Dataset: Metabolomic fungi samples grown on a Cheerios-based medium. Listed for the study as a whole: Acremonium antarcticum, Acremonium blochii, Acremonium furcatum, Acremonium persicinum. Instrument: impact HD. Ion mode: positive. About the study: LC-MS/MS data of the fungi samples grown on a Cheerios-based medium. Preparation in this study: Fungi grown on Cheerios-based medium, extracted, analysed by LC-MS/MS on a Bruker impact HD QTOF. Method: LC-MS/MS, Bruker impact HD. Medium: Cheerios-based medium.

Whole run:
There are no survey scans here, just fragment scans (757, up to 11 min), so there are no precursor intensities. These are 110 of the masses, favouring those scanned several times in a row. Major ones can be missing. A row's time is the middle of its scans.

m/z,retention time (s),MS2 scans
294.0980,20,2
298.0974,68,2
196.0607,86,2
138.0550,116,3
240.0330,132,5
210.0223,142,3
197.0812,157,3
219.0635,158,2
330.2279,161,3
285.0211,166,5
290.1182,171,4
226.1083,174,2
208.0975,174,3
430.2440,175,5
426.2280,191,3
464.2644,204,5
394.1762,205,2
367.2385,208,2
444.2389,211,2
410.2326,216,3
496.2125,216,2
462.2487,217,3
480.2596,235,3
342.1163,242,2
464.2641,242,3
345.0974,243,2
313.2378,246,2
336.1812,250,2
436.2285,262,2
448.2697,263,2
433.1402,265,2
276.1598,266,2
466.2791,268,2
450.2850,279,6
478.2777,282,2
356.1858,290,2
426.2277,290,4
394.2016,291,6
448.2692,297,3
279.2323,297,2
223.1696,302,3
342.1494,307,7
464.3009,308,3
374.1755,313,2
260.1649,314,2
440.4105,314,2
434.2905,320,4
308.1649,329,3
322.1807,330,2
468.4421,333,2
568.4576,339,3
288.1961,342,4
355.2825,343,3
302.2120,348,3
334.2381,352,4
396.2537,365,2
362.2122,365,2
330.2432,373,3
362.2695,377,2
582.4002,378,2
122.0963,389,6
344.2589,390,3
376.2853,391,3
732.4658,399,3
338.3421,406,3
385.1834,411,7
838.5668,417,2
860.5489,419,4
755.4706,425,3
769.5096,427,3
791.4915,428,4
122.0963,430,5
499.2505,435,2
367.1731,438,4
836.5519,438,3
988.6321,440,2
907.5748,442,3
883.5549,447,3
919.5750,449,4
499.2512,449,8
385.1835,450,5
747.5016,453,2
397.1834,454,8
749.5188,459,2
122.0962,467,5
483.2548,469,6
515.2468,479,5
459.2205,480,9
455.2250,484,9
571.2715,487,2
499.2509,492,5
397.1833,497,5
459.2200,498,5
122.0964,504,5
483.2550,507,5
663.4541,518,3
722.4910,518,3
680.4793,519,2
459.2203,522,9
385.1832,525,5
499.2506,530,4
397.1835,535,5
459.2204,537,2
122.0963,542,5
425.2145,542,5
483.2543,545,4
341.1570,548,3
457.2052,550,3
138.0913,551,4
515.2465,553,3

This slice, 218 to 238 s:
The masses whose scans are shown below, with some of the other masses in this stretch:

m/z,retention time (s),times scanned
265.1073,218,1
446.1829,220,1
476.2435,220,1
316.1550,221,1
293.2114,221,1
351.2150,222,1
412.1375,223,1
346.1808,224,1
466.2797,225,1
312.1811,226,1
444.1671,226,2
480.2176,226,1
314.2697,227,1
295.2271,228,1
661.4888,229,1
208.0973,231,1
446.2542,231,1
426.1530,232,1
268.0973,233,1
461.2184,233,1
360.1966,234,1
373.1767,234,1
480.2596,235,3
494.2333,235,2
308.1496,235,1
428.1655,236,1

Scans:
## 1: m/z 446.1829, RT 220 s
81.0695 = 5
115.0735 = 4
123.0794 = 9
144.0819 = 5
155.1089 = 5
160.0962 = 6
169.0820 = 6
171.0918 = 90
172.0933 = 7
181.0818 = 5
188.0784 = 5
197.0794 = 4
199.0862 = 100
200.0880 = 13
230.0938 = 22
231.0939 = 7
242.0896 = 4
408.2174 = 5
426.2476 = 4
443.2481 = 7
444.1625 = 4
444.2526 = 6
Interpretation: Ion C24H24N5O4+, likely [M+H]+ of C24H23N5O4; structure open. Class: Diazanaphthalenes.
Peaks: 81.0695 C6H9+; 144.0819 C10H10N+; 160.0962 C7H14NO3+; 171.0918 C11H11N2+; 188.0784 C5H10N5O3+; 199.0862 C12H11N2O+; 230.0938 C14H14O3+•; 242.0896 C8H12N5O4+

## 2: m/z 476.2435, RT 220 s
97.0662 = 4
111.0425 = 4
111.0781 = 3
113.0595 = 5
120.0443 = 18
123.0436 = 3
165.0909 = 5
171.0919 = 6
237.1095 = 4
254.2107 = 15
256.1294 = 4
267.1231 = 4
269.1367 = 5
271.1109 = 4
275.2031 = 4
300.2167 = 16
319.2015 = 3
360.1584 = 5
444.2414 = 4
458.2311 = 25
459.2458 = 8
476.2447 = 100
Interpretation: Fragments with one fitting formula: 171.0919 C11H11N2+. Formula candidates: C21H38N3O7S+, score 0.09.

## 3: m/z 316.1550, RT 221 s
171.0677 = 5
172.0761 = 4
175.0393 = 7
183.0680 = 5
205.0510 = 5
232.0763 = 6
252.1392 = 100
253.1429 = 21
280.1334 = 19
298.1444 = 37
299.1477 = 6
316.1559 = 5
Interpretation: Ion C18H22NO4+, likely [M+H]+ of C18H21NO4; structure open.
Peaks: 172.0761 C11H10NO+; 175.0393 C10H7O3+; 232.0763 C16H10NO+; 252.1392 C17H18NO+; 280.1334 C18H18NO2+; 298.1444 C18H20NO3+; 316.1559 C18H22NO4+ (precursor)

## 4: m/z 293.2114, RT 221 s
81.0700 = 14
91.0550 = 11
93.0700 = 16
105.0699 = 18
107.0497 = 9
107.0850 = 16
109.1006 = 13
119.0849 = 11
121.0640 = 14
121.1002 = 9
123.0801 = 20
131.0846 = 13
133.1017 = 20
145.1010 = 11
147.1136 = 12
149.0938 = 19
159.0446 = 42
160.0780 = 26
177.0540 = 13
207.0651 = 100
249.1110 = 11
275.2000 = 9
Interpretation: The ion is C18H29O3+.

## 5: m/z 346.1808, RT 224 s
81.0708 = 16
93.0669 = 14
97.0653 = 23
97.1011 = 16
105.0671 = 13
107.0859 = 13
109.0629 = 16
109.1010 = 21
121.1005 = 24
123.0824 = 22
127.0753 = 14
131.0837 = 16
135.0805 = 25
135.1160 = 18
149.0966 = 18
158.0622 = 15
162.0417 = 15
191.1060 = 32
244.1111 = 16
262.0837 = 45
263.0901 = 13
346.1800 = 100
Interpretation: Fragments with one fitting formula: 149.0966 C10H13O+, 135.0805 C9H11O+, 127.0753 C7H11O2+, 121.1005 C9H13+, 109.1010 C8H13+, 107.0859 C8H11+, 97.1011 C7H13+, 97.0653 C6H9O+.

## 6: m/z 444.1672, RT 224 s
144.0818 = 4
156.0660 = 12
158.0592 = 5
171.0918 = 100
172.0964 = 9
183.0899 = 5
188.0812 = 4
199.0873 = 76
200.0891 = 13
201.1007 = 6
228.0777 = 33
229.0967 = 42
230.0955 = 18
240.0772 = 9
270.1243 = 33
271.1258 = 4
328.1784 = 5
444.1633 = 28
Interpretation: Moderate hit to BRD-K35234321-001-01-9, C1(=O)C(C)N2C3N1c1ccccc1C3(O)CC1C(=O)NC2(C)c2nc3ccccc3c(=O)n21; C24H21N5O4 as [M+H]+. The formula is firmer than the structure.
Peaks: 144.0818 C10H10N+; 156.0660 C7H10NO3+; 171.0918 C11H11N2+; 188.0812 C10H10N3O+; 199.0873 C12H11N2O+; 228.0777 C12H10N3O2+; 240.0772 C13H10N3O2+; 444.1633 C24H22N5O4+ (precursor)

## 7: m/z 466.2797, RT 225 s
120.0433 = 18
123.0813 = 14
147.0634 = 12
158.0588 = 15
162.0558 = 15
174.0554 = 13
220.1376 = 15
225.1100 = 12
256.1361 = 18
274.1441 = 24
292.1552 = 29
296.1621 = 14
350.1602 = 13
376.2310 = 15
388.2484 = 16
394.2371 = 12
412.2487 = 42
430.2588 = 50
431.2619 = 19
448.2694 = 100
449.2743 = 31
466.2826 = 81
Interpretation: The ion is C25H40NO7+.
Peaks: 162.0558 C9H8NO2+; 174.0554 C10H8NO2+; 274.1441 C16H20NO3+; 292.1552 C16H22NO4+; 296.1621 C16H24O5+•; 350.1602 C18H24NO6+; 388.2484 C23H34NO4+; 394.2371 C25H32NO3+; 412.2487 C25H34NO4+; 430.2588 C25H36NO5+; 448.2694 C25H38NO6+; 466.2826 C25H40NO7+ (precursor)

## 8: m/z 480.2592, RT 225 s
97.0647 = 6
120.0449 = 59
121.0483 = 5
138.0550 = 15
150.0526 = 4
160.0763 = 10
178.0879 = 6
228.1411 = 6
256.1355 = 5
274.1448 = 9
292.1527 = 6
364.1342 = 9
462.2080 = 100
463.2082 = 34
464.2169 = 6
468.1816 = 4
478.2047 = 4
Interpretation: Fragments with one fitting formula: 138.0550 C7H8NO2+, 97.0647 C6H9O+.

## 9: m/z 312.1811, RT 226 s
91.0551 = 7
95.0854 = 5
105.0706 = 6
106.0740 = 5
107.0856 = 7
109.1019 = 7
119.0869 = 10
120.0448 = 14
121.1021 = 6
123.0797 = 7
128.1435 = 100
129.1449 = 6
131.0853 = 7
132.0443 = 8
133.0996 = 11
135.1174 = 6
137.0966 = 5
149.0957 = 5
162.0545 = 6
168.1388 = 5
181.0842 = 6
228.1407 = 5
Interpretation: Formula candidates: C16H26NO5+, score 0.56. Assuming C16H26NO5+: assigned ions: 168.1388 C10H18NO+, 162.0545 C9H8NO2+, 149.0957 C10H13O+, 137.0966 C9H13O+, 135.1174 C10H15+, 132.0443 C8H6NO+, 131.0853 C10H11+, 128.1435 C8H18N+, 121.1021 C9H13+, 120.0448 C7H6NO+, 109.1019 C8H13+, 107.0856 C8H11+, 105.0706 C8H9+, 95.0854 C7H11+, 91.0551 C7H7+.

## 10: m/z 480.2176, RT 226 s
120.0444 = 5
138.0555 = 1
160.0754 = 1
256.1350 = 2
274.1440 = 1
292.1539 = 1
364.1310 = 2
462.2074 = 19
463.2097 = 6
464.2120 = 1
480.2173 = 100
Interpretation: Losses from the precursor: H2O to 462.2074. Fragments with one fitting formula: 138.0555 C7H8NO2+.

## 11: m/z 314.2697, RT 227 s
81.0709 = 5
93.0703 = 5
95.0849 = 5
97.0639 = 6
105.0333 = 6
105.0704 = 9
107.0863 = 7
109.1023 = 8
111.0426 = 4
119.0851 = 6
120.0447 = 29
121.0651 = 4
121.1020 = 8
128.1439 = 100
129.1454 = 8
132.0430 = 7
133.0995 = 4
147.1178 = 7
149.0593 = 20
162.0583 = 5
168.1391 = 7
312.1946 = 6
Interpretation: The ion is C18H36NO3+.
Peaks: 81.0709 C6H9+; 93.0703 C7H9+; 95.0849 C7H11+; 97.0639 C6H9O+; 105.0333 C7H5O+; 105.0704 C8H9+; 107.0863 C8H11+; 119.0851 C9H11+; 121.0651 C8H9O+; 121.1020 C9H13+; 128.1439 C8H18N+; 147.1178 C11H15+; 168.1391 C10H18NO+

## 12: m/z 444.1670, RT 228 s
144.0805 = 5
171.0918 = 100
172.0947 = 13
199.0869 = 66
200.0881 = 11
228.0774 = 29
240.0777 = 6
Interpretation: Ion C24H22N5O4+, likely [M+H]+ of C24H21N5O4; structure open.
Peaks: 144.0805 C10H10N+; 171.0918 C11H11N2+; 199.0869 C12H11N2O+; 228.0774 C12H10N3O2+; 240.0777 C13H10N3O2+

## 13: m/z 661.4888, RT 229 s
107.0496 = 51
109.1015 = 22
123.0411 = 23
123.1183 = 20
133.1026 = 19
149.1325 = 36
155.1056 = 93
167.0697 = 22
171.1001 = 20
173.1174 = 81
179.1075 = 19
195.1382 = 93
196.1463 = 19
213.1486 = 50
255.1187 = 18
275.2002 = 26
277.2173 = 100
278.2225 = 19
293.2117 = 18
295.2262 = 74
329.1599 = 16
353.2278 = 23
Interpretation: Ion formula probably C36H69O10+.
Peaks: 107.0496 C7H7O+; 109.1015 C8H13+; 149.1325 C11H17+; 167.0697 C9H11O3+; 173.1174 C9H17O3+; 179.1075 C11H15O2+; 195.1382 C12H19O2+; 213.1486 C12H21O3+; 275.2002 C18H27O2+; 277.2173 C18H29O2+; 293.2117 C18H29O3+; 295.2262 C18H31O3+; 329.1599 C16H25O7+; 353.2278 C27H29+

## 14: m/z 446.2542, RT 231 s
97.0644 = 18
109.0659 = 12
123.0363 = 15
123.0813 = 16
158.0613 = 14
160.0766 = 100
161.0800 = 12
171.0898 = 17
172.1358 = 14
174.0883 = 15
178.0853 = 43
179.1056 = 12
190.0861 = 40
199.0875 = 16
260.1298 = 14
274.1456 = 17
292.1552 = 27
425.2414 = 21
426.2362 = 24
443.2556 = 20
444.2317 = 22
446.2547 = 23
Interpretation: The ion is C25H36NO6+. A better scan would help confirm this.

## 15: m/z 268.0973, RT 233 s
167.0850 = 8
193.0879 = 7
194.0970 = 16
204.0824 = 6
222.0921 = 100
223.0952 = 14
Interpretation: Ion C16H14NO3+, likely [M+H]+ of C16H13NO3; structure open.
Peaks: 167.0850 C13H11+; 194.0970 C14H12N+; 222.0921 C15H12NO+

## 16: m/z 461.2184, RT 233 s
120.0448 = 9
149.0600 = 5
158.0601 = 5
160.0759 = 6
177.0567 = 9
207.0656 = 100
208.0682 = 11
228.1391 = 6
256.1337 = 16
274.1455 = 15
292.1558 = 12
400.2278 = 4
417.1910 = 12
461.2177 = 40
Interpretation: Formula candidates: C26H29N4O4+, score 0.47.

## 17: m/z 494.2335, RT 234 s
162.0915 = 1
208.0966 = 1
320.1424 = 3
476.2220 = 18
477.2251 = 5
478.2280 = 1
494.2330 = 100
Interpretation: Losses from the precursor: H2O to 476.2220. Formula candidates: C32H32NO4+, score 0.83. Assuming C32H32NO4+: peaks explained: 476.2220 C32H30NO3+, 320.1424 C24H18N+, 208.0966 C11H14NO3+, 162.0915 C10H12NO+.

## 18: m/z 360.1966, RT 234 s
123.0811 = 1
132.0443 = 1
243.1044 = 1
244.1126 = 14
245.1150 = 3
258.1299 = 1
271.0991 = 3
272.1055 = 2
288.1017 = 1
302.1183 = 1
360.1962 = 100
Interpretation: Ion formula probably C24H26NO2+.
Peaks: 132.0443 C8H6NO+; 244.1126 C18H14N+; 271.0991 C19H13NO+•; 288.1017 C19H14NO2+; 302.1183 C20H16NO2+; 360.1962 C24H26NO2+ (precursor)

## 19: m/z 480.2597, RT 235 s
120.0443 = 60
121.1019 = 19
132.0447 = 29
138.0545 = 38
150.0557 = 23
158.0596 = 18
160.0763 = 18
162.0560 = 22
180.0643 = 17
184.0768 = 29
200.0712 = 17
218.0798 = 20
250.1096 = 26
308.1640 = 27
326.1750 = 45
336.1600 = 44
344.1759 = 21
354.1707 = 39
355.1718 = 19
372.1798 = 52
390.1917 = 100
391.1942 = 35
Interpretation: Fragments with one fitting formula: 121.1019 C9H13+.

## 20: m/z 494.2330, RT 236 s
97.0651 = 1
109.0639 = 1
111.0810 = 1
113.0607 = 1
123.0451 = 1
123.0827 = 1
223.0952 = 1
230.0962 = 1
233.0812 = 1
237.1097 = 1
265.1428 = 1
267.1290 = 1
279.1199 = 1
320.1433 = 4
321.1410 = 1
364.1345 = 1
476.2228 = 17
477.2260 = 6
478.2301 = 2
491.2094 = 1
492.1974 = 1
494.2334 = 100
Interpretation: Losses from the precursor: H2O to 476.2228. Fragments with one fitting formula: 111.0810 C7H11O+, 97.0651 C6H9O+.

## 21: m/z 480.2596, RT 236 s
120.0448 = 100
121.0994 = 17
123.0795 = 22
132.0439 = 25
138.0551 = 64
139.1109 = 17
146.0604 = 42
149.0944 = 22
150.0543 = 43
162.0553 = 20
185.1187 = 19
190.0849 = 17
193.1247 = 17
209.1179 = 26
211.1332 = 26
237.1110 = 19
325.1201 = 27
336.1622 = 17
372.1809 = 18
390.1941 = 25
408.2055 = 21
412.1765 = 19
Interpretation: Fragments with one fitting formula: 138.0551 C7H8NO2+.

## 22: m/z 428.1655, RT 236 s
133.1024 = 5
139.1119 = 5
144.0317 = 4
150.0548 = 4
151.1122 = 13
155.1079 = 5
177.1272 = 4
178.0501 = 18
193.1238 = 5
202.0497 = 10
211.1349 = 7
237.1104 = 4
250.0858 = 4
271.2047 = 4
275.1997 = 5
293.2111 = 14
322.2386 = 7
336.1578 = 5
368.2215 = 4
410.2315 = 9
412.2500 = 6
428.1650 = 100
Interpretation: Fragments with one fitting formula: 151.1122 C10H15O+, 139.1119 C9H15O+.

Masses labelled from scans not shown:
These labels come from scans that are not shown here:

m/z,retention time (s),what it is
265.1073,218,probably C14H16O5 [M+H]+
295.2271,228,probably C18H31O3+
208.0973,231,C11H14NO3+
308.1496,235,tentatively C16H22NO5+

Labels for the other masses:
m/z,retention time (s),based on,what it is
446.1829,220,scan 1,probably C24H23N5O4 [M+H]+
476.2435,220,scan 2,unlabelled
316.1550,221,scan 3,probably C18H21NO4 [M+H]+
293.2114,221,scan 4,probably C18H29O3+
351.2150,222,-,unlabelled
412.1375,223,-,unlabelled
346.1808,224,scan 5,unlabelled
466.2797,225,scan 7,C25H40NO7+
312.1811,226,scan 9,unlabelled
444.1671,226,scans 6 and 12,"tentatively BRD-K35234321-001-01-9 or an isomer, C24H21N5O4 [M+H]+"
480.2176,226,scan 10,unlabelled
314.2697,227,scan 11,C18H36NO3+
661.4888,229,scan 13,tentatively C36H69O10+
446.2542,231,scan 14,probably C25H36NO6+
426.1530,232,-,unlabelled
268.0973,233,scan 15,probably C16H13NO3 [M+H]+
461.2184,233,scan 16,unlabelled
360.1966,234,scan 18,tentatively C24H26NO2+
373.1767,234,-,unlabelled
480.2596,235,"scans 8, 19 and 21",unlabelled
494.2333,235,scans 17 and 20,unlabelled
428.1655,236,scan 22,unlabelled